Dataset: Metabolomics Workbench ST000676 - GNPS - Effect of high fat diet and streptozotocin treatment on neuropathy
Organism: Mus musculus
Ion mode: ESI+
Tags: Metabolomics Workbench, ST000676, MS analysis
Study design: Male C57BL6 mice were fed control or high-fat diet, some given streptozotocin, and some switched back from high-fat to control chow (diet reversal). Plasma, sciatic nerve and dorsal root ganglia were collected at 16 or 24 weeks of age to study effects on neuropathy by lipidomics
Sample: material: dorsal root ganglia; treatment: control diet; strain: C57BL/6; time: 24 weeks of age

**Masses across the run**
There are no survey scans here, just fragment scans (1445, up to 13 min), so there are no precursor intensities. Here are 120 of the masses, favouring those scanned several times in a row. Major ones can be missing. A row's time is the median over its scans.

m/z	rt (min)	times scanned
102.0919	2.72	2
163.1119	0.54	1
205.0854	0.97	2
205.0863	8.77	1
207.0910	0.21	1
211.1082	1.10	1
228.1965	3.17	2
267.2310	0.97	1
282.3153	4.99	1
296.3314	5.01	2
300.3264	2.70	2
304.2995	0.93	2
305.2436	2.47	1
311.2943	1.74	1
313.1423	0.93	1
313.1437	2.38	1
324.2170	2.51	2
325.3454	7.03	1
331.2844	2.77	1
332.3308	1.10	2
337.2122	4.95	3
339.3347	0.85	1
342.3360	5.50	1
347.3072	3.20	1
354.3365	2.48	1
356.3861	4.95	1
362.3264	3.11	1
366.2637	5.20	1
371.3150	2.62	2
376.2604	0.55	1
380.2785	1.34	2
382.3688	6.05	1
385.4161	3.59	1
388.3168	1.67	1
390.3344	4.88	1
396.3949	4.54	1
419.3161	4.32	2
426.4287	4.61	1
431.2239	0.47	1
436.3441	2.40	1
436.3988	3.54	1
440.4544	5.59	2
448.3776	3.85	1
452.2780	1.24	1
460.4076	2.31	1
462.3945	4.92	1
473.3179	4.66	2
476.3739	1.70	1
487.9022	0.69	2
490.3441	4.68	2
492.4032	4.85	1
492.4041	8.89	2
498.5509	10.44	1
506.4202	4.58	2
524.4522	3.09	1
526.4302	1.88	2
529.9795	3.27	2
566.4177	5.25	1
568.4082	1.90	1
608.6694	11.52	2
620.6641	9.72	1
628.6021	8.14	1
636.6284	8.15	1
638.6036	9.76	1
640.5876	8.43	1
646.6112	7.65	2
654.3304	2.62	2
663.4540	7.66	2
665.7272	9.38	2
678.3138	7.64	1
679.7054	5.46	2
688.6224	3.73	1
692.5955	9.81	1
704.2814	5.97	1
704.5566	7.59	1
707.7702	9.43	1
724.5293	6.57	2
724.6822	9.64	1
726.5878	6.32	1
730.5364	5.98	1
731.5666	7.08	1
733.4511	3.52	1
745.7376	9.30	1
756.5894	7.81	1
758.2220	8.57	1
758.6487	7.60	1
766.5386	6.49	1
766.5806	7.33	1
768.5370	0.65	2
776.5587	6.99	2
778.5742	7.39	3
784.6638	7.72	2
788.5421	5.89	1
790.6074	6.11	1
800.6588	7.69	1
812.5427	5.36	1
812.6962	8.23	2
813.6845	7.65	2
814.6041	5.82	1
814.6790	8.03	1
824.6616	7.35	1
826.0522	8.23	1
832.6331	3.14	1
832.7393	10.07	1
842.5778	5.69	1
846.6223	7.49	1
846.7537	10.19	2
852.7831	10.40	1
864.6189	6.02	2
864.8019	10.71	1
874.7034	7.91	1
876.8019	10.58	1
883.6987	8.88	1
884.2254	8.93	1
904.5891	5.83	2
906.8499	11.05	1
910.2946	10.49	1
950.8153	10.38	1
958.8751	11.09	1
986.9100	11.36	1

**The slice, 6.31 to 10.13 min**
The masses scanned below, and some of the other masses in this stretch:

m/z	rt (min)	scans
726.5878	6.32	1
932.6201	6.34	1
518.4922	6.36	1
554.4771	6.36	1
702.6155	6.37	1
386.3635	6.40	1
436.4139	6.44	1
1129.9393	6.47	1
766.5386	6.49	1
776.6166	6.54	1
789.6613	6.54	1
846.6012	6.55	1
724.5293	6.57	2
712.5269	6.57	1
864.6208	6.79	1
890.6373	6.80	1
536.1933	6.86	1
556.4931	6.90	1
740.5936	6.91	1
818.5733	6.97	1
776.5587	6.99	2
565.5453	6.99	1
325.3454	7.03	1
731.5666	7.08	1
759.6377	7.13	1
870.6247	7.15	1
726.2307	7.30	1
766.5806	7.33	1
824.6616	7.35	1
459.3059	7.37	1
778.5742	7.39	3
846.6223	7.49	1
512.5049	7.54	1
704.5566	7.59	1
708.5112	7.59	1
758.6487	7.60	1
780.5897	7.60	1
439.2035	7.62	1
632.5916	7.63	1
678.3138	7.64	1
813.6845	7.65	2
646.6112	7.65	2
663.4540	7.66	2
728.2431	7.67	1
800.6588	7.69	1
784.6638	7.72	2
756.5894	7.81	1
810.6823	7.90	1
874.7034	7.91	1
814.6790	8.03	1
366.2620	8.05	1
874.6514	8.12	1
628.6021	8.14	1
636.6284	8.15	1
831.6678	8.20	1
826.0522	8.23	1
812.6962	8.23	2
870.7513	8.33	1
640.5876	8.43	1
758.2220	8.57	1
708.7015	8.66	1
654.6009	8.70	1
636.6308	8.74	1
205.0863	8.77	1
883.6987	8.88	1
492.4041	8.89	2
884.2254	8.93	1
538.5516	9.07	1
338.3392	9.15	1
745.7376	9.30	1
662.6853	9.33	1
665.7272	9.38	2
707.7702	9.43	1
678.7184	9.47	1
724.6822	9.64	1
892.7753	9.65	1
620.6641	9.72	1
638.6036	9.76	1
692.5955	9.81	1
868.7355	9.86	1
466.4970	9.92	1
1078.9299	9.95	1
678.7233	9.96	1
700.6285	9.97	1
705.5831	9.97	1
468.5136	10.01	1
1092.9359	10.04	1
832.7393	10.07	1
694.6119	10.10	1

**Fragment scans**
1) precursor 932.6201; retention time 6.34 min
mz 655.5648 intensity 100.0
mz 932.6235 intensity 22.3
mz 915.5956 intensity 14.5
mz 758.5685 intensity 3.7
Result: C49H91NO13P+; most likely C49H87O13P as [M+NH4]+. No structure assigned. Likely class: Glycerophospholipids.
Annotated peaks:
- m/z 932.6235 C49H91NO13P+ (precursor)
- m/z 915.5956 C49H88O13P+ loss of NH3
- m/z 655.5648 C43H75O4+

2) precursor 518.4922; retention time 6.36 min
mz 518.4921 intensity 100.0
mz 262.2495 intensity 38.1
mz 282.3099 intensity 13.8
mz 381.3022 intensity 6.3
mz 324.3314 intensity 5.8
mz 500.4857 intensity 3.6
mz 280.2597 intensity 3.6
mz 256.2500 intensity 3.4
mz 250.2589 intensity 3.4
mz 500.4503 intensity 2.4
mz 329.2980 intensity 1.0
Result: The ion is C34H64NO2+.

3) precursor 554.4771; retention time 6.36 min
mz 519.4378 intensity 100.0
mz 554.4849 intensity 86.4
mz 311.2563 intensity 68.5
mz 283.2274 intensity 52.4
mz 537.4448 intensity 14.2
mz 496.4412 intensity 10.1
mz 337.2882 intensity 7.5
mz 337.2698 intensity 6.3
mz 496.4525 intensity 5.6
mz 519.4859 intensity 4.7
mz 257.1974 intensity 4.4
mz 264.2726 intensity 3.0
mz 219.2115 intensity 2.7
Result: Level 3: DG 14:1_16:1 | C33H60O5 | [M+NH4]+. Chain lengths come from the fragments; sn-positions and double-bond positions are open.
Annotated peaks:
- m/z 519.4378 C33H59O4+ loss of H2O + NH3
- m/z 311.2563 C19H35O3+
- m/z 283.2274 C17H31O3+

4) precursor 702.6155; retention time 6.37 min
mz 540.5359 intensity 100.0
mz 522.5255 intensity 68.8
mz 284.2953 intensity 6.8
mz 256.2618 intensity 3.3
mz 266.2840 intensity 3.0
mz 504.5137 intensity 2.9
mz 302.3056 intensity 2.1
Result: Tentative formulas, best first: C41H85NO5P+ 0.26. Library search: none.

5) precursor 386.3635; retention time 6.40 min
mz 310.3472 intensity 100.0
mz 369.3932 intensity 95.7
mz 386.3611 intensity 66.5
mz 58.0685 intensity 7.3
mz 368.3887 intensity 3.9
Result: The ion is C23H48NO3+.
Annotated peaks:
- m/z 386.3611 C23H48NO3+ (precursor)
- m/z 310.3472 C21H44N+ loss of C2H4O3

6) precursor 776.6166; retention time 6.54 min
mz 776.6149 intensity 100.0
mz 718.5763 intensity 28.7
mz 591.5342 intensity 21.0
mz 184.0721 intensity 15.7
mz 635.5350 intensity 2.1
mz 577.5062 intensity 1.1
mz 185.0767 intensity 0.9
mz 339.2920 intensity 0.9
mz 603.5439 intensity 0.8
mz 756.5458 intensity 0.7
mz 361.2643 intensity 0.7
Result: phosphatidylcholine; PC 35:0; C43H86NO8P; [M+H]+.
Annotated peaks:
- m/z 776.6149 C43H87NO8P+ (precursor)
- m/z 718.5763 C40H81NO7P+ loss of C3H6O
- m/z 635.5350 C36H76O6P+
- m/z 591.5342 C38H71O4+
- m/z 184.0721 C5H15NO4P+

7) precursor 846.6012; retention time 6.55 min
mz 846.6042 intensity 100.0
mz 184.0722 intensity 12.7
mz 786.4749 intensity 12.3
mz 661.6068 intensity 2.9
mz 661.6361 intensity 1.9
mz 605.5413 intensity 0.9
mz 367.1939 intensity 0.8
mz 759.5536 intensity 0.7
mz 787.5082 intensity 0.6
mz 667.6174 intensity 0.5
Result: Ion formula probably C49H85NO8P+.
Annotated peaks:
- m/z 846.6042 C49H85NO8P+ (precursor)
- m/z 184.0722 C5H15NO4P+

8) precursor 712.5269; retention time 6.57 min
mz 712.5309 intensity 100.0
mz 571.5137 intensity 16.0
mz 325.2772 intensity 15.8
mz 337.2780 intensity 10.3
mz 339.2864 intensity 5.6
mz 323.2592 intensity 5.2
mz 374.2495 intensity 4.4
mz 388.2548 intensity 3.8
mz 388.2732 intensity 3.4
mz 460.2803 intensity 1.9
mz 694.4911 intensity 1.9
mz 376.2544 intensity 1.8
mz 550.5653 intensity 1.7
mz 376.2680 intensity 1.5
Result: The ion is C40H75NO7P+. Likely class: Glycerophospholipids.
Annotated peaks:
- m/z 712.5309 C40H75NO7P+ (precursor)
- m/z 694.4911 C40H71O7P+•
- m/z 460.2803 C23H43NO6P+
- m/z 374.2495 C26H32NO+
- m/z 337.2780 C24H35N+•
- m/z 325.2772 C23H35N+•
- m/z 323.2592 C20H35O3+

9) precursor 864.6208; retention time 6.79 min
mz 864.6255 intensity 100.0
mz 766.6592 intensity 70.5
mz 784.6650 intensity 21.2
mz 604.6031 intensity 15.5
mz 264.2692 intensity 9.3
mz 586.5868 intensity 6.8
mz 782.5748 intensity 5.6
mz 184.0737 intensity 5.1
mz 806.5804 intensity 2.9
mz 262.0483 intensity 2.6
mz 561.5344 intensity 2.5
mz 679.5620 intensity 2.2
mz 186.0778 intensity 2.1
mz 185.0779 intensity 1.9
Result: C46H90NO11S+; most likely C46H89NO11S as [M+H]+. No structure assigned. Likely class: Sphingolipids.
Annotated peaks:
- m/z 864.6255 C46H90NO11S+ (precursor)
- m/z 806.5804 C43H84NO10S+ loss of C3H6O
- m/z 784.6650 C46H90NO8+ loss of SO3
- m/z 782.5748 C44H80NO10+
- m/z 766.6592 C46H88NO7+ loss of H2O4S
- m/z 604.6031 C40H78NO2+
- m/z 264.2692 C18H34N+

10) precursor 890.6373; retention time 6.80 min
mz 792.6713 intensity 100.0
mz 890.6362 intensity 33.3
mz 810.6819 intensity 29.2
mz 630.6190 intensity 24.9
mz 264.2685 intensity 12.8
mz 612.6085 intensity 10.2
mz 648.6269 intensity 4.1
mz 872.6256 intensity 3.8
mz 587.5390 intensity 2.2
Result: The ion is C48H92NO11S+. Likely class: Sphingolipids.
Annotated peaks:
- m/z 890.6362 C48H92NO11S+ (precursor)
- m/z 810.6819 C48H92NO8+ loss of SO3
- m/z 792.6713 C48H90NO7+ loss of H2O4S
- m/z 648.6269 C42H82NO3+
- m/z 630.6190 C42H80NO2+
- m/z 264.2685 C18H34N+

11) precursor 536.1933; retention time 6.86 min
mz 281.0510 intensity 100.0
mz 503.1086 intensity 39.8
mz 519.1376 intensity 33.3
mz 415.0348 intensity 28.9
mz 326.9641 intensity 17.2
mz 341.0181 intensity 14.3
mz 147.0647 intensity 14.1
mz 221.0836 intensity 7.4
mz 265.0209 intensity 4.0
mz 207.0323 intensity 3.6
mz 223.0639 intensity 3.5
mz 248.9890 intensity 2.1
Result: Reads as siloxane background ion.

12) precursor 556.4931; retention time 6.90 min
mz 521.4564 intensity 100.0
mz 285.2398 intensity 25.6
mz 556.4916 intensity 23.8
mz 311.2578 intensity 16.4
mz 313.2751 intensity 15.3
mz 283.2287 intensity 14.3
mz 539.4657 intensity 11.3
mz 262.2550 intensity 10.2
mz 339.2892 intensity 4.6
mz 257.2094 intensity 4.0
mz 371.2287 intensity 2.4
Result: Lipid: DG 30:1 (C33H62O5, [M+NH4]+).
Annotated peaks:
- m/z 556.4916 C33H66NO5+ (precursor)
- m/z 539.4657 C33H63O5+ loss of NH3
- m/z 521.4564 C33H61O4+ loss of H2O + NH3
- m/z 339.2892 C21H39O3+
- m/z 313.2751 C19H37O3+
- m/z 311.2578 C19H35O3+
- m/z 257.2094 C15H29O3+

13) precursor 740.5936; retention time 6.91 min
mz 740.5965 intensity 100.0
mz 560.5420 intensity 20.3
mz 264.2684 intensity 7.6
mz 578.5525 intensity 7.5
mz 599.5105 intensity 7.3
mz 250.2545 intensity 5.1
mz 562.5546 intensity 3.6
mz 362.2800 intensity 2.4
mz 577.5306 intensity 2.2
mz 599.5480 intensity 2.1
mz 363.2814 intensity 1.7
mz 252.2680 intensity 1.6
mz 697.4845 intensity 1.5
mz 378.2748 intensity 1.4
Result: Tentative formulas, best first: C43H83NO6P+ 0.35. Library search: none.

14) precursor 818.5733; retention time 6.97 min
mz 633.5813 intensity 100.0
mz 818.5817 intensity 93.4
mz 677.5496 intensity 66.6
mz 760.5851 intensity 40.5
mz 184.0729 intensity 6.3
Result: The ion is best explained as C47H81NO8P+.
Annotated peaks:
- m/z 677.5496 C45H73O4+
- m/z 633.5813 C41H77O4+
- m/z 184.0729 C5H15NO4P+

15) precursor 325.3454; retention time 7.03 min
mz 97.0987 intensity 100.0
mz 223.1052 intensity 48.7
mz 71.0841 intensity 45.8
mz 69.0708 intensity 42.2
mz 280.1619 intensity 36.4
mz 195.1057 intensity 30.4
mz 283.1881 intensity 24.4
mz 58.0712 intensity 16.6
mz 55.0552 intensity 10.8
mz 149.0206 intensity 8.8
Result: Fragments with one fitting formula: 69.0708 C5H9+, 55.0552 C4H7+. No confident formula. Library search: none.

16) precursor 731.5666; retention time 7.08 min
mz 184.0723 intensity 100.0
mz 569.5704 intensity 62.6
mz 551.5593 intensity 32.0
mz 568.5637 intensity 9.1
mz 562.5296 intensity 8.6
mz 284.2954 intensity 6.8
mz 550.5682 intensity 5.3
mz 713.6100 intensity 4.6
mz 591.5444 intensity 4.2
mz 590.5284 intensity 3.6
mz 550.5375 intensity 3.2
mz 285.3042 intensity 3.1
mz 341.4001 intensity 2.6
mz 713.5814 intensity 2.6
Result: A weak lead: PE-Cer 38:2;O3, C40H79N2O7P, [M+H]+. This scan alone may not settle the call.
Annotated peaks:
- m/z 568.5637 C36H74NO3+
- m/z 562.5296 C33H73NO3P+
- m/z 284.2954 C18H38NO+
- m/z 184.0723 C5H15NO4P+

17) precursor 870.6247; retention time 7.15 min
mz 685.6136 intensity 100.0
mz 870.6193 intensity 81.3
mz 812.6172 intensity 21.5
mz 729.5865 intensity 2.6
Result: Fragments are those of a phosphatidylserine. Mass fits PS 42:3, C48H88NO10P, as [M+H]+.
Annotated peaks:
- m/z 870.6193 C48H89NO10P+ (precursor)
- m/z 812.6172 C46H87NO8P+ loss of C2H2O2
- m/z 685.6136 C45H81O4+

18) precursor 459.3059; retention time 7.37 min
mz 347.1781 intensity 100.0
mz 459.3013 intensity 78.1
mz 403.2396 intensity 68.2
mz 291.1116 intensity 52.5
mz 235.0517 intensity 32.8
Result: C28H44O3P+; most likely C28H43O3P as [M+H]+. No structure assigned. Likely class: Benzene and substituted derivatives.
Possible structures for C28H43O3P [M+H]+ (probability):
- bis(2,4-ditert-butylphenyl) hydrogen phosphite, CC(C)(C)c1ccc(OP(O)Oc2ccc(C(C)(C)C)cc2C(C)(C)C)c(C(C)(C)C)c1, p=0.49
- bis(3,5-ditert-butylphenyl) hydrogen phosphite, CC(C)(C)c1cc(OP(O)Oc2cc(C(C)(C)C)cc(C(C)(C)C)c2)cc(C(C)(C)C)c1, p=0.03
- bis(3,4-ditert-butylphenyl) hydrogen phosphite, CC(C)(C)c1ccc(OP(O)Oc2ccc(C(C)(C)C)c(C(C)(C)C)c2)cc1C(C)(C)C, p=0.03
- not listed, p=0.45
Annotated peaks:
- m/z 459.3013 C28H44O3P+ (precursor)
- m/z 403.2396 C24H36O3P+ loss of C4H8
- m/z 347.1781 C20H28O3P+
- m/z 235.0517 C12H12O3P+

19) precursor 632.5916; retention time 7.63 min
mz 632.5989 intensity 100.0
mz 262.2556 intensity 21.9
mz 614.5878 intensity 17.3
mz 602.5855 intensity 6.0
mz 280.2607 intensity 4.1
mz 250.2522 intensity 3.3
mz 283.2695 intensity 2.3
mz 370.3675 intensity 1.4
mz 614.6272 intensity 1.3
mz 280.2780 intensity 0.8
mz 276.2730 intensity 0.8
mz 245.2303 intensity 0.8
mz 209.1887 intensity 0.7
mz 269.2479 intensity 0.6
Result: Ion formula probably C41H78NO3+. This scan alone may not settle the call.

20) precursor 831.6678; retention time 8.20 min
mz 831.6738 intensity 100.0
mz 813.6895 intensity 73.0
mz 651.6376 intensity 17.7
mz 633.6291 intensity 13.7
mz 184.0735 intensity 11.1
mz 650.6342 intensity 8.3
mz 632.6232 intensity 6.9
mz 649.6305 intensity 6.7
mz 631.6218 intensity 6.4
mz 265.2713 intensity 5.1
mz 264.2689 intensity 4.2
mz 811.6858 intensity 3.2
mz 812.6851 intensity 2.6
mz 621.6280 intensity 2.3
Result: Ion formula probably C49H92NaO8+. Another ion of the same compound would help confirm this.

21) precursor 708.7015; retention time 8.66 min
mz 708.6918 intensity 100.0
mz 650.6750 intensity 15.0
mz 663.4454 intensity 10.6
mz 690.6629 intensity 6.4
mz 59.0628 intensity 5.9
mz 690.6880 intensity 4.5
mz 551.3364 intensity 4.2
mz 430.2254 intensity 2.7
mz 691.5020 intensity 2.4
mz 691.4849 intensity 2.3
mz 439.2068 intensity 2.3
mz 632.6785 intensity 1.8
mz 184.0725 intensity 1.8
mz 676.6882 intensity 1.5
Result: Losses from the precursor: H2O to 690.6880. No confident formula. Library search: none.

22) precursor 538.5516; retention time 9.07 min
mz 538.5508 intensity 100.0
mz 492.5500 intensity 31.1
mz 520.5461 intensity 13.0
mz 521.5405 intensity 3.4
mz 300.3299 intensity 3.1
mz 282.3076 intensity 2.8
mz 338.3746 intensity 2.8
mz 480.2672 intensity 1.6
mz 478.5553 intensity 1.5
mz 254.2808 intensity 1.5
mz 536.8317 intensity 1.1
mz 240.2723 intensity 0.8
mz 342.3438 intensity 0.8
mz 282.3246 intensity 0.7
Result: Tentative formulas, best first: C35H72NO2+ 0.62. The first would be C35H71NO2 as [M+H]+. Assuming C35H72NO2+: peaks explained: 520.5461 C35H70NO+, 492.5500 C34H70N+. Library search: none.

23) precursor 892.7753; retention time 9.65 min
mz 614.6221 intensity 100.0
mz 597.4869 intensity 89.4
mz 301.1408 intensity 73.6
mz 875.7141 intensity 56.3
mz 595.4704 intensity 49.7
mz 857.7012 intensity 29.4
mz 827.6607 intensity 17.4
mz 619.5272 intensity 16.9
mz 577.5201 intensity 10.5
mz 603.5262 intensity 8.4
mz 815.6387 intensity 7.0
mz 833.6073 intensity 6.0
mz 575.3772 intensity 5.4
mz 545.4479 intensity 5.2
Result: Ion formula probably C55H104NO7+. The selected precursor is its M+2 isotope peak.

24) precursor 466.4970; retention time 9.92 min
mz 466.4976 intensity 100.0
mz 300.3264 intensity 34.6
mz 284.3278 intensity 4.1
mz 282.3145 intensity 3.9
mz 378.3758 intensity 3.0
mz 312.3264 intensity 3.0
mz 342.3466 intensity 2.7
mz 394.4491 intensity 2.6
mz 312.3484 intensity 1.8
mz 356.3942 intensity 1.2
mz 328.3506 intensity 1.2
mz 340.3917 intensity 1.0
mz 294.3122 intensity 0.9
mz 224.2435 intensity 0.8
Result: Ion formula probably C31H64NO+. This spectrum alone may not be enough to confirm it.
Annotated peaks:
- m/z 466.4976 C31H64NO+ (precursor)
- m/z 312.3264 C20H42NO+
- m/z 300.3264 C19H42NO+
- m/z 282.3145 C19H40N+

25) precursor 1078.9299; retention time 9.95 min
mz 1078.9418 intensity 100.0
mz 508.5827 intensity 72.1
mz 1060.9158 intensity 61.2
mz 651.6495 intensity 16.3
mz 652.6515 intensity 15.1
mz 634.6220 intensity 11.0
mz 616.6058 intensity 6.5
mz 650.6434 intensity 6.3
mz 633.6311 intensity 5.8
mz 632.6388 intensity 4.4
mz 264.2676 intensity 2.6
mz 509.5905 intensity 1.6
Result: C65H124NO10+; most likely C65H123NO10 as [M+H]+. No structure assigned. Likely class: Sphingolipids. This scan alone may not settle the call.
Possible structures for C65H123NO10 [M+H]+ (probability):
- CCCCCCC=CCCCCCCCCCC(=O)OC1C(OCC(NC(=O)C(O)CCCCCCCCCCCCCCCCCCCCCC)C(O)C=CCCCCCCCCCCCC)OC(CO)C(O)C1O, p=0.18
- not listed, p=0.82
Annotated peaks:
- m/z 1060.9158 C65H122NO9+ loss of H2O
- m/z 652.6515 C46H84O+•
- m/z 650.6434 C42H84NO3+
- m/z 616.6058 C41H78NO2+
- m/z 508.5827 C35H74N+

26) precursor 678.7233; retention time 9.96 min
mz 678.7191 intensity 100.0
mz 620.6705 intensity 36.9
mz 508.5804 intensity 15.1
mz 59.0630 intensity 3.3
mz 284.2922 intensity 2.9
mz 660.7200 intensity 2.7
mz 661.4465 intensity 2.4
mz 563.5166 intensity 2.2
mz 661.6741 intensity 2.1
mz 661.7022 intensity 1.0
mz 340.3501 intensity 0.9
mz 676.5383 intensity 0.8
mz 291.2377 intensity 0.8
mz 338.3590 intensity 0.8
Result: Reads as inorganic or metal-containing ion.

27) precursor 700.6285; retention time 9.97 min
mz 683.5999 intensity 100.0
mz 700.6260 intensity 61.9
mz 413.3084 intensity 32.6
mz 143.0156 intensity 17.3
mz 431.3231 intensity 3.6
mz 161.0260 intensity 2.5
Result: Tentatively octadecyl 3-(3-octadecoxy-3-oxopropyl)sulfanylpropanoate, CCCCCCCCCCCCCCCCCCOC(=O)CCSCCC(=O)OCCCCCCCCCCCCCCCCCC or a related isomer (C42H82O4S, [M+NH4]+).
Annotated peaks:
- m/z 700.6260 C42H86NO4S+ (precursor)
- m/z 683.5999 C42H83O4S+ loss of NH3
- m/z 143.0156 C6H7O2S+

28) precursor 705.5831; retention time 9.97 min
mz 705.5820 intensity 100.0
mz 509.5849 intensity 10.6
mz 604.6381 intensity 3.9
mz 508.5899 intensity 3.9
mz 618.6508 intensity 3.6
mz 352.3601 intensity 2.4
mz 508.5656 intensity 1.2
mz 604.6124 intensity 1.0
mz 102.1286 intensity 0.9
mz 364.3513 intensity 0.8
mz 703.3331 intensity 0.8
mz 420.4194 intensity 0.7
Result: Comes out with scan 27, and the two masses fit one molecule, C42H82O4S, as [M+NH4]+ there and [M+Na]+ here. The ion is then C42H82NaO4S+.

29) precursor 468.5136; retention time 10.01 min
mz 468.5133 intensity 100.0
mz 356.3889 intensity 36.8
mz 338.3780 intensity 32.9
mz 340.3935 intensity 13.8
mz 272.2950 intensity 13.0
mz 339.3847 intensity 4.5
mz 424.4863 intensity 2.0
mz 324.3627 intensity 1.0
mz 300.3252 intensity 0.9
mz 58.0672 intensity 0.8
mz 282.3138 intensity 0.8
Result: C31H66NO+; most likely C31H66NO as [M]+. No structure assigned. Likely class: Organonitrogen compounds.
Annotated peaks:
- m/z 468.5133 C31H66NO+ (precursor)
- m/z 424.4863 C29H62N+ loss of C2H4O
- m/z 356.3889 C23H50NO+
- m/z 340.3935 C23H50N+
- m/z 338.3780 C23H48N+
- m/z 272.2950 C17H38NO+

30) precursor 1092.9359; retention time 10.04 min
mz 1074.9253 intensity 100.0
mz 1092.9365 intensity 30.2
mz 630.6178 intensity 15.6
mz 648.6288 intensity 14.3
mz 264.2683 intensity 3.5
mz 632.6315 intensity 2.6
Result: C66H126NO10+; most likely C66H125NO10 as [M+H]+. No structure assigned. Likely class: Sphingolipids.
Possible structures for C66H125NO10 [M+H]+ (probability):
- CCCCCCC=CCCCCCCCCCC(=O)OC1C(OCC(NC(=O)C(O)CCCCCCCCCCCCCCCCCCCCCC)C(O)C=CCCCCCCCCCCCCC)OC(CO)C(O)C1O, p=0.15
- not listed, p=0.85
Annotated peaks:
- m/z 1092.9365 C66H126NO10+ (precursor)
- m/z 1074.9253 C66H124NO9+ loss of H2O
- m/z 648.6288 C42H82NO3+
- m/z 630.6178 C42H80NO2+

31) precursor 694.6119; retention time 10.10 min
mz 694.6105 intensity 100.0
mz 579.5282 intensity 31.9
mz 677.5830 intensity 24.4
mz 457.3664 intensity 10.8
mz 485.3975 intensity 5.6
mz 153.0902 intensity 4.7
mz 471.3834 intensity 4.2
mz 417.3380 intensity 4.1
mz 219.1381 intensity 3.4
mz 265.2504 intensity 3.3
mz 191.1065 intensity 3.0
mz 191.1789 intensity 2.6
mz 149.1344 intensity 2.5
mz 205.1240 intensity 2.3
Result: Losses from the precursor: NH3 to 677.5830. No confident formula. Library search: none.

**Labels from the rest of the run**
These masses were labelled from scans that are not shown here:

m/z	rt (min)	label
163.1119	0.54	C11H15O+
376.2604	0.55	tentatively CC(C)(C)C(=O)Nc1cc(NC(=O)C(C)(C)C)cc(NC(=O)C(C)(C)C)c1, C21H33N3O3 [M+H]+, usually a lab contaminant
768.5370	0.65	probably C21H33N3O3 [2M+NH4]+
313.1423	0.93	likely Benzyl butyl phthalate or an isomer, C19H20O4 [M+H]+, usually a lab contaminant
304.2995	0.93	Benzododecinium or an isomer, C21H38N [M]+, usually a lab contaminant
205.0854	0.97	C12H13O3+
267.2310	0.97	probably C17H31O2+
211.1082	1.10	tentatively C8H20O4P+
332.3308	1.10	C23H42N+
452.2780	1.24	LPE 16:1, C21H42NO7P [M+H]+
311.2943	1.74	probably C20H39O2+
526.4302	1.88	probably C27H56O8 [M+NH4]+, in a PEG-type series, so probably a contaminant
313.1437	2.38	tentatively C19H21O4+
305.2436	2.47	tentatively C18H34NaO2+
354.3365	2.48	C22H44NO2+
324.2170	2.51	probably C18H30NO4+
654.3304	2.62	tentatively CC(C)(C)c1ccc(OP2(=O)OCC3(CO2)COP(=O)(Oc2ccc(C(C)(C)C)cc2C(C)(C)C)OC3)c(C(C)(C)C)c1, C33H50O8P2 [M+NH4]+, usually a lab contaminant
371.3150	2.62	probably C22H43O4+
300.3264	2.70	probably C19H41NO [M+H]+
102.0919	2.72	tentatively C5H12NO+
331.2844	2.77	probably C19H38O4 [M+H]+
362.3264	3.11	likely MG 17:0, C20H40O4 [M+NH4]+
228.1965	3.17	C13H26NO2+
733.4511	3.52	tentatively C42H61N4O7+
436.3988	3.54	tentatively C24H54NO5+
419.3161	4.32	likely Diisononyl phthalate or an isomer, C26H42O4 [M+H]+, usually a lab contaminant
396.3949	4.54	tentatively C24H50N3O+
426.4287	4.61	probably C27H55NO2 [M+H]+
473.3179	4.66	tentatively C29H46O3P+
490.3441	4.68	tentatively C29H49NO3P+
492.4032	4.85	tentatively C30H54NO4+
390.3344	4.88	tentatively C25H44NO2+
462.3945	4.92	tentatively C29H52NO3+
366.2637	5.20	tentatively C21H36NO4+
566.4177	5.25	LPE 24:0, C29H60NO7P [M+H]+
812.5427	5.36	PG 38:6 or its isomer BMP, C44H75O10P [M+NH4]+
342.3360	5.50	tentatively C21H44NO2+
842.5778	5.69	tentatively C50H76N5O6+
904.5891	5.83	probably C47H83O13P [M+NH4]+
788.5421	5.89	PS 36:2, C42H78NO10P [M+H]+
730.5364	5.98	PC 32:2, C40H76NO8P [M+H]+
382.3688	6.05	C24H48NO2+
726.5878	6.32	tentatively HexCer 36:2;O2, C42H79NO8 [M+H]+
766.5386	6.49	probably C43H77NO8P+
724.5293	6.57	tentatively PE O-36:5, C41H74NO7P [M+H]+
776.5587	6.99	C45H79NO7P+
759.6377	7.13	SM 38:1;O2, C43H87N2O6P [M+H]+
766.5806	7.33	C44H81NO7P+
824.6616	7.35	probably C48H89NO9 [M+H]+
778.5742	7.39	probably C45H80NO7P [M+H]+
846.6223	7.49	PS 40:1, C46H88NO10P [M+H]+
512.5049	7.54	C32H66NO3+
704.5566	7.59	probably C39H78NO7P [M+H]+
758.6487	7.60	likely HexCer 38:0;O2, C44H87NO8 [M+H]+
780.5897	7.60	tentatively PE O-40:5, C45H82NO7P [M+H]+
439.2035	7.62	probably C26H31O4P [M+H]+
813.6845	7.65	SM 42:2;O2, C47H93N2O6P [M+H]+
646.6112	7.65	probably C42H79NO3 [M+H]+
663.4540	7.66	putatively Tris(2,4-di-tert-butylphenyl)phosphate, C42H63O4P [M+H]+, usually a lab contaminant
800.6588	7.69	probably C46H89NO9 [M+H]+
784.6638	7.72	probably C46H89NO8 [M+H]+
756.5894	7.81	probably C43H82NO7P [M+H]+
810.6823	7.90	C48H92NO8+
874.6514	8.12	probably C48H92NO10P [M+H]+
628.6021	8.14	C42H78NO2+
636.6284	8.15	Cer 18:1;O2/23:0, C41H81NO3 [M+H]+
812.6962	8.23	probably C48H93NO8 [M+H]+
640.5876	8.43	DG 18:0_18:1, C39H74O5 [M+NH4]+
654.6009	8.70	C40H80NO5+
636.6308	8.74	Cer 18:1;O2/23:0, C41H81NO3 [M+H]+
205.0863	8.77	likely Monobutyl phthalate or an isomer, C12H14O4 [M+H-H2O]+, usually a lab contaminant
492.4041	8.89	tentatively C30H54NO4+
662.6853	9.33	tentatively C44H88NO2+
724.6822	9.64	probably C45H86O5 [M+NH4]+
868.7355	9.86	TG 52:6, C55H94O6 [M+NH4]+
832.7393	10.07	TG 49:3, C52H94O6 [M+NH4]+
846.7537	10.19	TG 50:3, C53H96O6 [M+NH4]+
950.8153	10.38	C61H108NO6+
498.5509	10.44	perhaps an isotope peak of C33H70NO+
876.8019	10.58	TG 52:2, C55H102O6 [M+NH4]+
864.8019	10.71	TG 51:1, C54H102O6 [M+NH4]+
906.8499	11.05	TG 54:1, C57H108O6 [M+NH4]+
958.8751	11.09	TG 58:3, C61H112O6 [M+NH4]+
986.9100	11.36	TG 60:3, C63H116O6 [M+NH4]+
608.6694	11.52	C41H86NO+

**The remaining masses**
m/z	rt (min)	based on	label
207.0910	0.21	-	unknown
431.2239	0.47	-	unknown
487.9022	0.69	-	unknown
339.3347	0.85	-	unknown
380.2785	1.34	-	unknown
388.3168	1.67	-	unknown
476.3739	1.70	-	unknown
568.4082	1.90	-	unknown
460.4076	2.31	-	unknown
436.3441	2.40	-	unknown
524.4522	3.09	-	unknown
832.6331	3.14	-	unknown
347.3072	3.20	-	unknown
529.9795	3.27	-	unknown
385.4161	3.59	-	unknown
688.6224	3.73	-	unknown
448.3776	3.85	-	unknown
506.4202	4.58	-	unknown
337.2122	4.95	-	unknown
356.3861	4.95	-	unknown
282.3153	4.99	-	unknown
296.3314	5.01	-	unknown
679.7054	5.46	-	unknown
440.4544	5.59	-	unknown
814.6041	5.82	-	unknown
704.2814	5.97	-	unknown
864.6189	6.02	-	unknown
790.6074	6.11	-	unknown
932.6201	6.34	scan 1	probably C49H87O13P [M+NH4]+
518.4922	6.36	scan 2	probably C34H64NO2+
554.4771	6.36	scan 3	DG 14:1_16:1, C33H60O5 [M+NH4]+
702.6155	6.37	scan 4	unknown
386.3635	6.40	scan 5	C23H48NO3+
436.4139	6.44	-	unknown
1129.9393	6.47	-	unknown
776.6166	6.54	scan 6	PC 35:0, C43H86NO8P [M+H]+
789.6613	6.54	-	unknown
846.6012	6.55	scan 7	tentatively C49H85NO8P+
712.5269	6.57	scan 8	C40H75NO7P+
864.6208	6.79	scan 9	probably C46H89NO11S [M+H]+
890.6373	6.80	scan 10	C48H92NO11S+
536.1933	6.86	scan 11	probably a siloxane background ion
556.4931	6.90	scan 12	DG 30:1, C33H62O5 [M+NH4]+
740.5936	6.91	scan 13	unknown
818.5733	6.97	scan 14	C47H81NO8P+
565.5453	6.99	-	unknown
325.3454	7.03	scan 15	unknown
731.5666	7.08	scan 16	tentatively PE-Cer 38:2;O3, C40H79N2O7P [M+H]+
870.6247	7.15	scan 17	PS 42:3, C48H88NO10P [M+H]+
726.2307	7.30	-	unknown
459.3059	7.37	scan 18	probably C28H43O3P [M+H]+
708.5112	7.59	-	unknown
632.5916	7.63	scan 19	tentatively C41H78NO3+
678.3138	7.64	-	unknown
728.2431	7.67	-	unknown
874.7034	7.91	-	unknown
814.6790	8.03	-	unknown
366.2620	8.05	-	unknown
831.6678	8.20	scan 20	tentatively C49H92NaO8+
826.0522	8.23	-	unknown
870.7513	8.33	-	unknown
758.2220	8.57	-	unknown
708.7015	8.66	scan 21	unknown
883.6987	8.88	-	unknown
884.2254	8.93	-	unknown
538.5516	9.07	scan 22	unknown
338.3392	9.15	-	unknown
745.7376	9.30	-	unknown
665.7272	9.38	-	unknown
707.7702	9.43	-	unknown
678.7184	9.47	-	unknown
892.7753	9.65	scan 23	perhaps an isotope peak of C55H104NO7+
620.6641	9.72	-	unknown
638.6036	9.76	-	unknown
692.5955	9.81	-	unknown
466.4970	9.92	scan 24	tentatively C31H64NO+
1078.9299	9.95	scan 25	probably C65H123NO10 [M+H]+
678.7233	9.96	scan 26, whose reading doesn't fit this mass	unknown
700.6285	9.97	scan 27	tentatively octadecyl 3-(3-octadecoxy-3-oxopropyl)sulfanylpropanoate or an isomer, C42H82O4S [M+NH4]+, usually a lab contaminant
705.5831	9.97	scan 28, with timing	probably [M+Na]+ of the molecule that gives 700.6285 (C42H82O4S), usually a lab contaminant
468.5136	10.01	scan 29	probably C31H66NO [M]+
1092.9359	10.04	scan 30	probably C66H125NO10 [M+H]+
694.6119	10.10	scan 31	unknown
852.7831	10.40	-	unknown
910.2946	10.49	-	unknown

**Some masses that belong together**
- At 9.97 min, 2 masses probably come from one molecule, tentatively octadecyl 3-(3-octadecoxy-3-oxopropyl)sulfanylpropanoate or an isomer (C42H82O4S), usually a lab contaminant: 700.6285 [M+NH4]+ and 705.5831 [M+Na]+.